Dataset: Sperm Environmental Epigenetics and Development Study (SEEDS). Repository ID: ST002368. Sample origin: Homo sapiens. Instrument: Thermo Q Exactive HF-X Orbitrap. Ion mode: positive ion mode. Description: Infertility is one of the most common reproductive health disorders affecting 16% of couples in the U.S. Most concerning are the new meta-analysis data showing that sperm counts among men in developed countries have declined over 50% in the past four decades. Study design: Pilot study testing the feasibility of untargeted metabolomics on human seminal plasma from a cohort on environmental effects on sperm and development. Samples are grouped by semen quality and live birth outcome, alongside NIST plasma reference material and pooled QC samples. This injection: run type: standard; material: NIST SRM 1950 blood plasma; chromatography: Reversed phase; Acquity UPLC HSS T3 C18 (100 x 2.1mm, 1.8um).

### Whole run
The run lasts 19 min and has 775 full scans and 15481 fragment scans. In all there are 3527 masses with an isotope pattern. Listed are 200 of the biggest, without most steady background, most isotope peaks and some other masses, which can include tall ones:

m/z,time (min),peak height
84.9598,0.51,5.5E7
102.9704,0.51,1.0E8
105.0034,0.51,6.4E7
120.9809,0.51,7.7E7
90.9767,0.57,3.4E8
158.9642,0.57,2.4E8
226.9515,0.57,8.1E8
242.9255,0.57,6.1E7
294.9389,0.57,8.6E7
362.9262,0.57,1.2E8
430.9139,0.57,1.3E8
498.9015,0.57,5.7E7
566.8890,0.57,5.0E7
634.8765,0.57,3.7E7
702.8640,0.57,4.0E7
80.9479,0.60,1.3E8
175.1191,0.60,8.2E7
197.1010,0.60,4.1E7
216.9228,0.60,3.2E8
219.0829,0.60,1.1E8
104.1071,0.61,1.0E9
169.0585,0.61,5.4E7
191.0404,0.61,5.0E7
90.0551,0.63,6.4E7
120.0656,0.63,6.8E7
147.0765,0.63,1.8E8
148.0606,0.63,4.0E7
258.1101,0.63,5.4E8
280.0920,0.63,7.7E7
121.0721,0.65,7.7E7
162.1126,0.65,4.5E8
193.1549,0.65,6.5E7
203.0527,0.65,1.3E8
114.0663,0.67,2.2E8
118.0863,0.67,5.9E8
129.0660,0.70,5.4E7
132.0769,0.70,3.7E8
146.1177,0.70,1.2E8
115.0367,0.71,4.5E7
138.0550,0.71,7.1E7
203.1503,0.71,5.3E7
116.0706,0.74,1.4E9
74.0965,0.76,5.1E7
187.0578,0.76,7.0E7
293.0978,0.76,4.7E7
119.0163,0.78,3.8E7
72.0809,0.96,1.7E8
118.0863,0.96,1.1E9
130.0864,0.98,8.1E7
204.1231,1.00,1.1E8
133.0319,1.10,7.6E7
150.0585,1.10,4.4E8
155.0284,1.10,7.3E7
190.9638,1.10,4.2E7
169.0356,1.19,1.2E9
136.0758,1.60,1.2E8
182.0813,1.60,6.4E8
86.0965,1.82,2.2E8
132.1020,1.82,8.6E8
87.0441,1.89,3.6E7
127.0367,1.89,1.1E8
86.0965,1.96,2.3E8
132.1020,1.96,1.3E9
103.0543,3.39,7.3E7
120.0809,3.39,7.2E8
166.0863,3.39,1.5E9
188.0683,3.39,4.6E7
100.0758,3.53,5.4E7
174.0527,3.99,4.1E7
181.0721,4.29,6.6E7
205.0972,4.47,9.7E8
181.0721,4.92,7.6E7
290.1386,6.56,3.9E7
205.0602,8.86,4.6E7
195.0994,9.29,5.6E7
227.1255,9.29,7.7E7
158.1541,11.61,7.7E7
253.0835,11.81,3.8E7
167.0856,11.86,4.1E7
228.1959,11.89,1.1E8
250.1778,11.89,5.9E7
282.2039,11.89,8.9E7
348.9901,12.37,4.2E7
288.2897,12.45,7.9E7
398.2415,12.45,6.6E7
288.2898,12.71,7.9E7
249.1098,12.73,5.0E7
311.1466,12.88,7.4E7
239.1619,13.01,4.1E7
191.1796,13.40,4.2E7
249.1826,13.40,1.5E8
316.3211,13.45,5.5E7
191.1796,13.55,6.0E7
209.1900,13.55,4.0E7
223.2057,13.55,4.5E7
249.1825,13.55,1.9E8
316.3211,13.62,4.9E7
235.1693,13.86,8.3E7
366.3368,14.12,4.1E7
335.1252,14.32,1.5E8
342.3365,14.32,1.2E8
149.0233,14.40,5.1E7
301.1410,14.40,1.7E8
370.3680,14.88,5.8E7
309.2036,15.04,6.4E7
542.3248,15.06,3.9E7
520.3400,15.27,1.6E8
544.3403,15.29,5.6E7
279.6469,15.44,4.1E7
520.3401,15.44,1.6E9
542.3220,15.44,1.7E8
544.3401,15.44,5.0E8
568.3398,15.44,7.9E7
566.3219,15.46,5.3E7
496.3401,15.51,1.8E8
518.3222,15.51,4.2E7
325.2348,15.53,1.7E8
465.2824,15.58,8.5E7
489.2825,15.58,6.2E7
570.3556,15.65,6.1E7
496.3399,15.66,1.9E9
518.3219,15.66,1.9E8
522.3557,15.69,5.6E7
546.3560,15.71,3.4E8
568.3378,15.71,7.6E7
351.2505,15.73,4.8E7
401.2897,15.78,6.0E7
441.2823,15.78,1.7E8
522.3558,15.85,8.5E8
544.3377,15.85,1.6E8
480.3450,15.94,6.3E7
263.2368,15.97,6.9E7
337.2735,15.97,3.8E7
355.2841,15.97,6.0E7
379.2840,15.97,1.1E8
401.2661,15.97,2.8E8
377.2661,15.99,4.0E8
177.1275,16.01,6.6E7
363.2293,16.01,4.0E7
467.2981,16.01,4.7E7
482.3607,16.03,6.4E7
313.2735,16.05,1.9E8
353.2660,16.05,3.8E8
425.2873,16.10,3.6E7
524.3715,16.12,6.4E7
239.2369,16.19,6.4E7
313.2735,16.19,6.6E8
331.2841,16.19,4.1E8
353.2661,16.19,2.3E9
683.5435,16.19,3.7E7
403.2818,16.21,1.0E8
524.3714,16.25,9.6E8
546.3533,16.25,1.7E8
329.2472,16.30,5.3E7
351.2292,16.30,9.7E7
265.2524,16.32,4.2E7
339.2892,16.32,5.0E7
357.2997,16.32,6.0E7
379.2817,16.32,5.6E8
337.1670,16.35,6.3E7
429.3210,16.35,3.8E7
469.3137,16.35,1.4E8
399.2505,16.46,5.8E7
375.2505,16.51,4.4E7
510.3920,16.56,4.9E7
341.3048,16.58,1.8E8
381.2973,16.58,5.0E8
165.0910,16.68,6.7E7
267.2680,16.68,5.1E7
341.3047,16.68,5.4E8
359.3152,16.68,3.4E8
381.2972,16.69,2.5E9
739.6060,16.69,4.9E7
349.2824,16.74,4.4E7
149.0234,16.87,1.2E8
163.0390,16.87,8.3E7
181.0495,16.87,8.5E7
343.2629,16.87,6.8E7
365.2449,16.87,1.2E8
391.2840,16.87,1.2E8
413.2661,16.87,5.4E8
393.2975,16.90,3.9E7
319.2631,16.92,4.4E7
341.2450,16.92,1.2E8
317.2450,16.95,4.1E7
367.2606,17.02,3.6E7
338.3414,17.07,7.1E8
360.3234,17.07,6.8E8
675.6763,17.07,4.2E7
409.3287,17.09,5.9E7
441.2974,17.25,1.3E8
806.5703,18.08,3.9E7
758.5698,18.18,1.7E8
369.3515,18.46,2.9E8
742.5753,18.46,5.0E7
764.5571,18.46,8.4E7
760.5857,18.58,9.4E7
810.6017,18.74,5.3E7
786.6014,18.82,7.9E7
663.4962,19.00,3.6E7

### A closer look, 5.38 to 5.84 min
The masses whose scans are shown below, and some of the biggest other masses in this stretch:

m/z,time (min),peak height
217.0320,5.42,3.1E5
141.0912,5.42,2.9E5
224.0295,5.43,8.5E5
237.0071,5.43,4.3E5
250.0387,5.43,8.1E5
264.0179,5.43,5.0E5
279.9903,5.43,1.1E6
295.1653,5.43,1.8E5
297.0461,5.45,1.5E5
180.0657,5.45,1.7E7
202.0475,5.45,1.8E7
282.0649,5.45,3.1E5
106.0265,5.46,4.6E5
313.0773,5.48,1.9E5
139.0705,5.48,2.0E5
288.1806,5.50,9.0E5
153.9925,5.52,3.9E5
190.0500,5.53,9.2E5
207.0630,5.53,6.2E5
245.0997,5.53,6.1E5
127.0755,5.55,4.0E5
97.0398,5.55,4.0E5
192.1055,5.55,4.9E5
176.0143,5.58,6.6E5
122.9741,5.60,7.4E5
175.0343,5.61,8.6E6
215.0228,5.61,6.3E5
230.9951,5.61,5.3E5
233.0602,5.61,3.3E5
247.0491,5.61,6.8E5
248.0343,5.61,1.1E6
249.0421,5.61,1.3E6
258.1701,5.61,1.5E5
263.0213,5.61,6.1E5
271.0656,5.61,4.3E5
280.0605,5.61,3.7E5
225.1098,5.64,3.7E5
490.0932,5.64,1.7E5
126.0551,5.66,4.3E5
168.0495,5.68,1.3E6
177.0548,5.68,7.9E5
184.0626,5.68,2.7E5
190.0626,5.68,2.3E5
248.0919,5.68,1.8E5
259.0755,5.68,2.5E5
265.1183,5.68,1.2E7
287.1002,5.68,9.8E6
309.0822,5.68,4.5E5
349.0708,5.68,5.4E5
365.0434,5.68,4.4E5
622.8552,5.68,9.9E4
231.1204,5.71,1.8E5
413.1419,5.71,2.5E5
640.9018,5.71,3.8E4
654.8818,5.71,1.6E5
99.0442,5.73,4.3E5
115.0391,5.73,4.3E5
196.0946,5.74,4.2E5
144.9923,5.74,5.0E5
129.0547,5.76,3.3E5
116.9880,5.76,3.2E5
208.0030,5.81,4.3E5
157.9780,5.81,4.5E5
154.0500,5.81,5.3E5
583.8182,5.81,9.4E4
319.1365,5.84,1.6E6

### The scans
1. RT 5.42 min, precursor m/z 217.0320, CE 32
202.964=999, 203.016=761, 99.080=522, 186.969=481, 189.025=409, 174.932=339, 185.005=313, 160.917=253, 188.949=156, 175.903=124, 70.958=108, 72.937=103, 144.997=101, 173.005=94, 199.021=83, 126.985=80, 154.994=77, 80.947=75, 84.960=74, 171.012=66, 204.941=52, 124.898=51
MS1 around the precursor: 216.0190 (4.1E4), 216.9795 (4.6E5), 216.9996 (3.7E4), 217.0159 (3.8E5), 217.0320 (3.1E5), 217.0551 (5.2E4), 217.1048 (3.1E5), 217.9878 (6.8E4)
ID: Best ion formula, uncertain: C6H10NaO7+. This spectrum alone may not be enough to confirm it. The spectrum may be mixed.

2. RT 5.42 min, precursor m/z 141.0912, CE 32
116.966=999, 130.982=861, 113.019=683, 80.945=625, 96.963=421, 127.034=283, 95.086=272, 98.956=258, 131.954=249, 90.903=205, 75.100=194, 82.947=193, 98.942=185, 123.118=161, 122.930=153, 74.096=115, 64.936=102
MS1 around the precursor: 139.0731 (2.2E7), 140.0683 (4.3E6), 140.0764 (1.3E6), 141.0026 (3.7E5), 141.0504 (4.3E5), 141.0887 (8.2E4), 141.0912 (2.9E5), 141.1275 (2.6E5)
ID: Best ion formula, uncertain: C8H13O2+. This spectrum alone may not be enough to confirm it. Some main peaks are unassigned, so the spectrum may be mixed. The spectrum may be mixed.

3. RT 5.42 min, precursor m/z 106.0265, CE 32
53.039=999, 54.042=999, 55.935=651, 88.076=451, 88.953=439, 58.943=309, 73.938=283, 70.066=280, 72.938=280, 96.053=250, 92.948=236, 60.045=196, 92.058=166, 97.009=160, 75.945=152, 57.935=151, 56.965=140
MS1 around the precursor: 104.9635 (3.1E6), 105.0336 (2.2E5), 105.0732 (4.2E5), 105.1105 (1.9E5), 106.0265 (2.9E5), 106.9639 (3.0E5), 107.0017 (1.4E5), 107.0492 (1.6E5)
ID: By mass alone: 53.039 C4H5+. No formula scored well. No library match. The spectrum may be mixed.

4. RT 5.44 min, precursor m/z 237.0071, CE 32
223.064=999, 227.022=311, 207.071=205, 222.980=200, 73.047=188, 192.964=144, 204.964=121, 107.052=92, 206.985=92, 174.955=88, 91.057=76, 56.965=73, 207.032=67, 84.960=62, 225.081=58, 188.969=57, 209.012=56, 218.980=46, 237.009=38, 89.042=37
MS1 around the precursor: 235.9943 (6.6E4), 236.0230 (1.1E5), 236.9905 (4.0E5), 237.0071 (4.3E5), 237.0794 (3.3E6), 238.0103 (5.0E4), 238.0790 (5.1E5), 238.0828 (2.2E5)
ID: Reads as siloxane background ion. (p = 0.95) The spectrum may be mixed.

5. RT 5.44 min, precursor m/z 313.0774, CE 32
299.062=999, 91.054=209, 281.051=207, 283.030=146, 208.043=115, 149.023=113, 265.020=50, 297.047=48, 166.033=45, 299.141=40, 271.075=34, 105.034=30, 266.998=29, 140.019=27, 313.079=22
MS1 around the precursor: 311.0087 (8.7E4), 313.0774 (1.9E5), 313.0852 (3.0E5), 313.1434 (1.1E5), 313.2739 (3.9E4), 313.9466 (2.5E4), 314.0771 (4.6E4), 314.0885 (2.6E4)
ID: By mass alone: 91.054 C7H7+. No formula scored well. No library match. The spectrum may be mixed.

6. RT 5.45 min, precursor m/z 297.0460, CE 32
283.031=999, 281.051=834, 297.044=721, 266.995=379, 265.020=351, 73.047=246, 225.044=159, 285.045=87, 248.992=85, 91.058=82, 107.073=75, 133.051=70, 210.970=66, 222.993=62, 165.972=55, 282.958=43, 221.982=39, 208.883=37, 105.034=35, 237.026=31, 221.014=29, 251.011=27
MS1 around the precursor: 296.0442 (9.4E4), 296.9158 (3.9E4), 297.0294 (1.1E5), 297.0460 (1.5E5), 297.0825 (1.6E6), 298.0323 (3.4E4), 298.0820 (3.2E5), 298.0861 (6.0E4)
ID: Mass differences fit CH4O to 265.020. By mass alone: 133.051 C6H5N4+. No formula scored well. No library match. The spectrum may be mixed.

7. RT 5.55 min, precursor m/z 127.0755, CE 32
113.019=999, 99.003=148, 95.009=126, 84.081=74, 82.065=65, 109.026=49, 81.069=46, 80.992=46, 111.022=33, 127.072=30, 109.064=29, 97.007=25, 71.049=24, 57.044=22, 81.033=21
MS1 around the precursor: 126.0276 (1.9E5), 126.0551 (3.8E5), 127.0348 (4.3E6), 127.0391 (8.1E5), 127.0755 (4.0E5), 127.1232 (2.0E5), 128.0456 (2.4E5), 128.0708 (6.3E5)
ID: Best ion formula, uncertain: C7H11O2+. Another ion of the same compound would help confirm this. Some main peaks are unassigned, so the spectrum may be mixed. The spectrum may be mixed.

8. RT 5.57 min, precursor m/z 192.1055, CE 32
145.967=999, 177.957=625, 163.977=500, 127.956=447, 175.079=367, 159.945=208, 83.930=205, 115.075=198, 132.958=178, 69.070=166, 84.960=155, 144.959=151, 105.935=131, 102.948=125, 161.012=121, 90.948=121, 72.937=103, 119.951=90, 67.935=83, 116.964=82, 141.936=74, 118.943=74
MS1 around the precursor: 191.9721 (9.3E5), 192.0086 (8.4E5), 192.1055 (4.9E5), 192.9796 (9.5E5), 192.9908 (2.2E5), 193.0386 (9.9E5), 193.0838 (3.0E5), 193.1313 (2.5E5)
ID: Best ion formula, uncertain: C8H18NO2S+. This spectrum alone may not be enough to confirm it. Some main peaks are unassigned, so the spectrum may be mixed. The spectrum may be mixed.

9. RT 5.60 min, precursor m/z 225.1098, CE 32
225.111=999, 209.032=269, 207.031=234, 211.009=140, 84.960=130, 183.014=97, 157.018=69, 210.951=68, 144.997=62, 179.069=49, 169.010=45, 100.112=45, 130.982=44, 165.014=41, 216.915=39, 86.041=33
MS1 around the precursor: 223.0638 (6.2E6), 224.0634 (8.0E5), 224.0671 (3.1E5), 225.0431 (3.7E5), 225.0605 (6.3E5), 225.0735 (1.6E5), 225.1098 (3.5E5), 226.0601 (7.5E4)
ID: No formula scored well. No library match. The spectrum may be mixed.

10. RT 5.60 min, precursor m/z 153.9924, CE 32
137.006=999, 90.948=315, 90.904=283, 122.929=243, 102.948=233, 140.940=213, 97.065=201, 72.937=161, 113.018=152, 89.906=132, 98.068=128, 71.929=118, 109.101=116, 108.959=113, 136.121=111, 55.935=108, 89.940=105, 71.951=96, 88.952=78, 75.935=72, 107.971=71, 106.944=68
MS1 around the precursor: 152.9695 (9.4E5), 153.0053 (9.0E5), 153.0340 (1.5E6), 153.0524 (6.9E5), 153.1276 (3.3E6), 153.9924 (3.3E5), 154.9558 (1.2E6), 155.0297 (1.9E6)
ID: Reads as inorganic or metal-containing ion. (p = 0.80) The spectrum may be mixed.

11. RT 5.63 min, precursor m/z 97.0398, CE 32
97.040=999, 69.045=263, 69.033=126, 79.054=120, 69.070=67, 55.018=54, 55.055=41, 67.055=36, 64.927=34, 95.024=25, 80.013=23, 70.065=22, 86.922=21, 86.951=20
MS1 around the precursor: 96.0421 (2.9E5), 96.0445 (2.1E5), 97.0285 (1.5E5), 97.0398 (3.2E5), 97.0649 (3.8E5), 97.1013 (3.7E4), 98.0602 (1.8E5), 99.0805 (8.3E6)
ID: Likely formula C4H4N2O ([M+H]+, ion C4H5N2O+). The spectrum may be mixed.

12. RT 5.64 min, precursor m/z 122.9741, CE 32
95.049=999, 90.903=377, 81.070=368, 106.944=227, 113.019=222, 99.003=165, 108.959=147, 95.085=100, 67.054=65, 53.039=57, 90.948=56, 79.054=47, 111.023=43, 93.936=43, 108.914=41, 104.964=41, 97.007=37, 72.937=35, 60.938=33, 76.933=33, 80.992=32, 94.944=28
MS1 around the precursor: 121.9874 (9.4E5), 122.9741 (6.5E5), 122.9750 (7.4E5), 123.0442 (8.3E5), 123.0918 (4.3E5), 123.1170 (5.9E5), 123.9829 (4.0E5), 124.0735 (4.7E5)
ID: No formula scored well. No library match. The spectrum may be mixed.

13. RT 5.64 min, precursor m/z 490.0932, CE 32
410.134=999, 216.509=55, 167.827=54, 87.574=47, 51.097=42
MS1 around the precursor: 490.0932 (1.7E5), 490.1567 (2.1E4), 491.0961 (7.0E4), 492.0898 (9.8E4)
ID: Ion formula C19H22ClN5NaO5S+; adduct and structure open. Another ion of the same compound would help confirm this.

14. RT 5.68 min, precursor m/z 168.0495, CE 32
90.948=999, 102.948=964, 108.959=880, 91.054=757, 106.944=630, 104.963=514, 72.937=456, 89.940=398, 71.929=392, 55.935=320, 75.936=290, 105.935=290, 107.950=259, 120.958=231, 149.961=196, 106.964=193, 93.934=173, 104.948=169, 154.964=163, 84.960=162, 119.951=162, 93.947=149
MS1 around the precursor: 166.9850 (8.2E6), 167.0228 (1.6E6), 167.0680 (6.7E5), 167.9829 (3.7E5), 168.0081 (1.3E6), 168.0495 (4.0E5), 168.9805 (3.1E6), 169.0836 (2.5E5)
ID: By mass alone: 91.054 C7H7+. No formula scored well. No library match. The spectrum may be mixed.

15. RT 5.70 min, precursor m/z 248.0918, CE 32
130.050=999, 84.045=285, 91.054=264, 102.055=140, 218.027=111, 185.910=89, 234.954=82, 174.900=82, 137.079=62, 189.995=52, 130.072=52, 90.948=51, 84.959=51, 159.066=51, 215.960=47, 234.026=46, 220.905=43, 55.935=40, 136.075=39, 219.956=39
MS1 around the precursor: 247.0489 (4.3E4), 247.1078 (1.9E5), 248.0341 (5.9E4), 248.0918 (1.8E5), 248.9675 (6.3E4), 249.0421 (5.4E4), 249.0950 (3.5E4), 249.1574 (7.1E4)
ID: Tentatively N-Phenylacetylglutamic acid, O=C(O)CCC(NC(=O)Cc1ccccc1)C(=O)O or a related isomer (C13H15NO5, [M+H-H2O]+). This scan alone may not settle the call. (p = 0.58).
Peak assignments: 130.050: C5H8NO3+; 102.055: C4H8NO2+; 91.054: C7H7+; 84.045: C4H6NO+
Chance of each structure for C13H15NO5 [M+H-H2O]+: N-Phenylacetylglutamic acid, O=C(O)CCC(NC(=O)Cc1ccccc1)C(=O)O 0.40; something else 0.60

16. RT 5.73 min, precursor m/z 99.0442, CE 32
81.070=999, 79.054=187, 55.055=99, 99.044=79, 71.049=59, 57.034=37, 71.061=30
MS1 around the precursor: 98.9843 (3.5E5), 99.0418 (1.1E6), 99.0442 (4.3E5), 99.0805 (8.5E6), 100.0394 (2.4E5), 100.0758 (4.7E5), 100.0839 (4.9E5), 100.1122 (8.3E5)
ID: Best ion formula, uncertain: C5H7O2+. This scan alone may not settle the call. The spectrum may be mixed.

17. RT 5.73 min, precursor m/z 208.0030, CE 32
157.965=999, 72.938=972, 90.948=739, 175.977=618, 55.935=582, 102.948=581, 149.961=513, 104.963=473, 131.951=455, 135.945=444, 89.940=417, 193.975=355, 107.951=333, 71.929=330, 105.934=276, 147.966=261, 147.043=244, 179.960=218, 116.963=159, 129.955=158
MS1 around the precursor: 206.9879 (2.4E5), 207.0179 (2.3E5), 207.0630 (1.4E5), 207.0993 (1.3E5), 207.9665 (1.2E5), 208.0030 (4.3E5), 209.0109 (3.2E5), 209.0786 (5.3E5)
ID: Reads as inorganic or metal-containing ion. (p = 0.80)

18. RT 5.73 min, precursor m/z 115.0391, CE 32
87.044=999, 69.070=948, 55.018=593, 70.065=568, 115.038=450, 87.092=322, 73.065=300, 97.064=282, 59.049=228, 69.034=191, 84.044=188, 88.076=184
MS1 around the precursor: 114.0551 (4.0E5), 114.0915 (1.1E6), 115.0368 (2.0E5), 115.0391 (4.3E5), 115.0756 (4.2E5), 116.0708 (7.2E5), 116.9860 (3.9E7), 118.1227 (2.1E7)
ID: Mass differences fit CO to 87.044, C2H4O2 to 55.018. By mass alone: 87.044 C4H7O2+, 69.034 C4H5O+, 59.049 C3H7O+, 55.018 C3H3O+. No formula scored well. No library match. The spectrum may be mixed.

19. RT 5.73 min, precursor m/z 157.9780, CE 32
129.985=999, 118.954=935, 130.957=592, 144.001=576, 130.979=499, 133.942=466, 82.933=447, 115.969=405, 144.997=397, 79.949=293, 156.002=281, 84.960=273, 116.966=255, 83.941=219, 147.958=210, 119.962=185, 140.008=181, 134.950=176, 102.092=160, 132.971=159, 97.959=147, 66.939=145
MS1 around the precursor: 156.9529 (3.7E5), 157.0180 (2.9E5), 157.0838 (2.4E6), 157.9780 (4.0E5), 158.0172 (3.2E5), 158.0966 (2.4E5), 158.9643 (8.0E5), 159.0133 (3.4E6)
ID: Reads as inorganic or metal-containing ion. (p = 0.80) The spectrum may be mixed.

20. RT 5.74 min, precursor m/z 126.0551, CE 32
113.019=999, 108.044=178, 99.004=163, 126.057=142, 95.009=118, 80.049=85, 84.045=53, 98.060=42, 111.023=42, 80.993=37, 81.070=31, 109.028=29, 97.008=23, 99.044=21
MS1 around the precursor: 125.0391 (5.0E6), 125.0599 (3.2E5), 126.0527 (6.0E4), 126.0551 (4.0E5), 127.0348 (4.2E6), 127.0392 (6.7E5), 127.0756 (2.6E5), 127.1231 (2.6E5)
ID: Best ion formula, uncertain: C6H8NO2+. Some main peaks are unassigned, so the spectrum may be mixed. The spectrum may be mixed.

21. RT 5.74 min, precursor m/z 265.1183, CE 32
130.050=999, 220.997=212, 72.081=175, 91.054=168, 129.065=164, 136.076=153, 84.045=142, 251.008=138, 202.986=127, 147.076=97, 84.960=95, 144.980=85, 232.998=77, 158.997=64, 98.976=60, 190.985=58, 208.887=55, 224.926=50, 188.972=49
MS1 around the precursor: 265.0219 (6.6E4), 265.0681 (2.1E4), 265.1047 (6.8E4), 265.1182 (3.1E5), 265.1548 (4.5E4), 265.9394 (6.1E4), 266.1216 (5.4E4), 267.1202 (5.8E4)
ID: Tentatively Phenylacetylglutamine, NC(=O)CCC(NC(=O)Cc1ccccc1)C(=O)O (C13H16N2O4, [M+H]+). (p = 0.65). Likely class: Carboxylic acids and derivatives.
Peak assignments: 147.076: C5H11N2O3+; 136.076: C8H10NO+; 130.050: C5H8NO3+; 129.065: C5H9N2O2+; 91.054: C7H7+; 84.045: C4H6NO+; 72.081: C4H10N+
Chance of each structure for C13H16N2O4 [M+H]+: Phenylacetylglutamine, NC(=O)CCC(NC(=O)Cc1ccccc1)C(=O)O 0.65; something else 0.35

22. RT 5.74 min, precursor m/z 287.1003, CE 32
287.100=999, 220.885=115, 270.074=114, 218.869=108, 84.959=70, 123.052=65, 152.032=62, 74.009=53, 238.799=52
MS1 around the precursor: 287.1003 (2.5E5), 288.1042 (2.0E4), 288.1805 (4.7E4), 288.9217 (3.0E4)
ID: Comes out with scan 21, and the two masses fit one molecule, C13H16N2O4, as [M+H]+ there and [M+Na]+ here. The ion is then C13H16N2NaO4+.

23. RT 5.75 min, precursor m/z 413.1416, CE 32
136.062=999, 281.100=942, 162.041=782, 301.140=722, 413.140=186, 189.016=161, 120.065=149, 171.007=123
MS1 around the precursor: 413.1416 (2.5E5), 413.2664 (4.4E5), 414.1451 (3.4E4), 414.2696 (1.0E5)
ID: [M+H]+ of C15H20N6O8, probably N6-Threonylcarbamoyladenosine, CC(O)C(NC(=O)Nc1ncnc2c1ncn2C1OC(CO)C(O)C1O)C(=O)O. (p = 0.74) Likely class: Purine nucleosides. The spectrum may be mixed.
Peak assignments: 413.140: C15H21N6O8+ precursor; 301.140: C13H21N2O6+; 162.041: C6H4N5O+; 136.062: C5H6N5+ protonated adenine; 120.065: C4H10NO3+
Chance of each structure for C15H20N6O8 [M+H]+: N6-Threonylcarbamoyladenosine, CC(O)C(NC(=O)Nc1ncnc2c1ncn2C1OC(CO)C(O)C1O)C(=O)O 0.74; something else 0.26

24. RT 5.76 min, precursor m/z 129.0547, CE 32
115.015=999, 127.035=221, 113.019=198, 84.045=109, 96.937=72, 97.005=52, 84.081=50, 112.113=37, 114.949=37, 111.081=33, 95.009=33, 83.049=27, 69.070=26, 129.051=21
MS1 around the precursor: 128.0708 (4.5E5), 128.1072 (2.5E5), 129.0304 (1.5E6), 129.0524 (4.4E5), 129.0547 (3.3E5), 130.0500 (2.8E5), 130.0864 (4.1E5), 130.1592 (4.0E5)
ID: Best ion formula, uncertain: C6H9O3+. Some main peaks are unassigned, so the spectrum may be mixed. The spectrum may be mixed.

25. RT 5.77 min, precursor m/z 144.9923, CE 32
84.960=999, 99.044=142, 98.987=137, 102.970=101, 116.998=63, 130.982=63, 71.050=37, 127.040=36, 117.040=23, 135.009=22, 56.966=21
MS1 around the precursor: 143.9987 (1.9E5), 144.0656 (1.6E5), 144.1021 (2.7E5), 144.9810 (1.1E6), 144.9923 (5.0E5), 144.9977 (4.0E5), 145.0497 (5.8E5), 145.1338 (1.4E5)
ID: Reads as inorganic or metal-containing ion. (p = 0.80) The spectrum may be mixed.

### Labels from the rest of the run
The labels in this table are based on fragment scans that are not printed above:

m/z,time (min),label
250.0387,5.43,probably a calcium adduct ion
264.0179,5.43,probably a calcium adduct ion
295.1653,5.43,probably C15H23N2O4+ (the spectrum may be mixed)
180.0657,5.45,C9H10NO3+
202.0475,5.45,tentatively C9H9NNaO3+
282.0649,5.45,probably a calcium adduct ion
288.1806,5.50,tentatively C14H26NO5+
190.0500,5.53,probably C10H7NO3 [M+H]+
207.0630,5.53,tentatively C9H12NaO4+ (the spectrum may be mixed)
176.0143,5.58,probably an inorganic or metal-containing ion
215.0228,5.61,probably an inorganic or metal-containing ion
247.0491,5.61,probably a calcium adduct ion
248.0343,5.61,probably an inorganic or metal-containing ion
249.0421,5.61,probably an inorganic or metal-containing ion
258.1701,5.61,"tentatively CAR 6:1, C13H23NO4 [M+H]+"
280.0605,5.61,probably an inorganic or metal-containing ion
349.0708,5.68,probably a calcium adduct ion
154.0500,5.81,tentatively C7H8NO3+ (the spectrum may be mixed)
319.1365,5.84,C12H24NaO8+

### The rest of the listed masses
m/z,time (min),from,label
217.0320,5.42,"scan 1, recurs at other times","tentatively C6H10NaO7+ (the spectrum may be mixed) (perhaps background, or a peak's tail)"
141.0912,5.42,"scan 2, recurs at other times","tentatively C8H13O2+ (the spectrum may be mixed) (perhaps background, or a peak's tail)"
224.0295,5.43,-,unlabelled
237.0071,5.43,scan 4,probably a siloxane background ion
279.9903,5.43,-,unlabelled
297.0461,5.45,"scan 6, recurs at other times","unlabelled (perhaps background, or a peak's tail)"
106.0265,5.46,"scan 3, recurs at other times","unlabelled (perhaps background, or a peak's tail)"
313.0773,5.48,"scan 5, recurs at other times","unlabelled (perhaps background, or a peak's tail)"
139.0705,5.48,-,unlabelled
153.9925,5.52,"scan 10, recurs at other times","probably an inorganic or metal-containing ion (perhaps background, or a peak's tail)"
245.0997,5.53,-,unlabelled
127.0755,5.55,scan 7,tentatively C7H11O2+ (the spectrum may be mixed)
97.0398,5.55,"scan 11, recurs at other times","probably C4H4N2O [M+H]+ (the spectrum may be mixed) (perhaps background, or a peak's tail)"
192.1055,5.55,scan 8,tentatively C8H18NO2S+ (the spectrum may be mixed)
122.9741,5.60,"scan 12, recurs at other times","unlabelled (perhaps background, or a peak's tail)"
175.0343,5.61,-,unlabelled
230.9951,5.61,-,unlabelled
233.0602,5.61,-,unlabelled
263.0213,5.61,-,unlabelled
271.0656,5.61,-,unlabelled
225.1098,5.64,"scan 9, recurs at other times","unlabelled (perhaps background, or a peak's tail)"
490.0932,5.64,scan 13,probably C19H22ClN5NaO5S+
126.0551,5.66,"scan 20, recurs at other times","tentatively C6H8NO2+ (the spectrum may be mixed) (perhaps background, or a peak's tail)"
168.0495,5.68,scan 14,unlabelled
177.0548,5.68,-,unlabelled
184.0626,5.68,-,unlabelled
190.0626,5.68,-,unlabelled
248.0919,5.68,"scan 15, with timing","tentatively N-Phenylacetylglutamic acid or an isomer, C13H15NO5 [M+H-H2O]+, though it may just be [M+H-NH3]+ of the molecule that gives 265.1183 (tentatively Phenylacetylglutamine)"
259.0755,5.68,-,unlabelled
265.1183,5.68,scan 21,"tentatively Phenylacetylglutamine, C13H16N2O4 [M+H]+"
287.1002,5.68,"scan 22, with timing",probably [M+Na]+ of the molecule that gives 265.1183 (tentatively Phenylacetylglutamine)
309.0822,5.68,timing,probably [M+2Na-H]+ of the molecule that gives 265.1183 (tentatively Phenylacetylglutamine)
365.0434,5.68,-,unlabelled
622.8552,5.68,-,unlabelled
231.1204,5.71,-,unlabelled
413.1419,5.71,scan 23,"likely N6-Threonylcarbamoyladenosine, C15H20N6O8 [M+H]+ (the spectrum may be mixed)"
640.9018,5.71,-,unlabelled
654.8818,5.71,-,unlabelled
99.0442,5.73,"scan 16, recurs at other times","tentatively C5H7O2+ (the spectrum may be mixed) (perhaps background, or a peak's tail)"
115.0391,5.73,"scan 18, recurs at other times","unlabelled (perhaps background, or a peak's tail)"
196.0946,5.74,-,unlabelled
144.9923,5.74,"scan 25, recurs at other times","probably an inorganic or metal-containing ion (perhaps background, or a peak's tail)"
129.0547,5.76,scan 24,tentatively C6H9O3+ (the spectrum may be mixed)
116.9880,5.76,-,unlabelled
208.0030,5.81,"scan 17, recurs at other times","probably an inorganic or metal-containing ion (perhaps background, or a peak's tail)"
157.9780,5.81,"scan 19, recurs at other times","probably an inorganic or metal-containing ion (perhaps background, or a peak's tail)"
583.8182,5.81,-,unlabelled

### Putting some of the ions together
- At 5.68 min, 3 masses probably come from one molecule, tentatively Phenylacetylglutamine (C13H16N2O4): 265.1183 [M+H]+, 287.1002 [M+Na]+ and 309.0822 [M+2Na-H]+.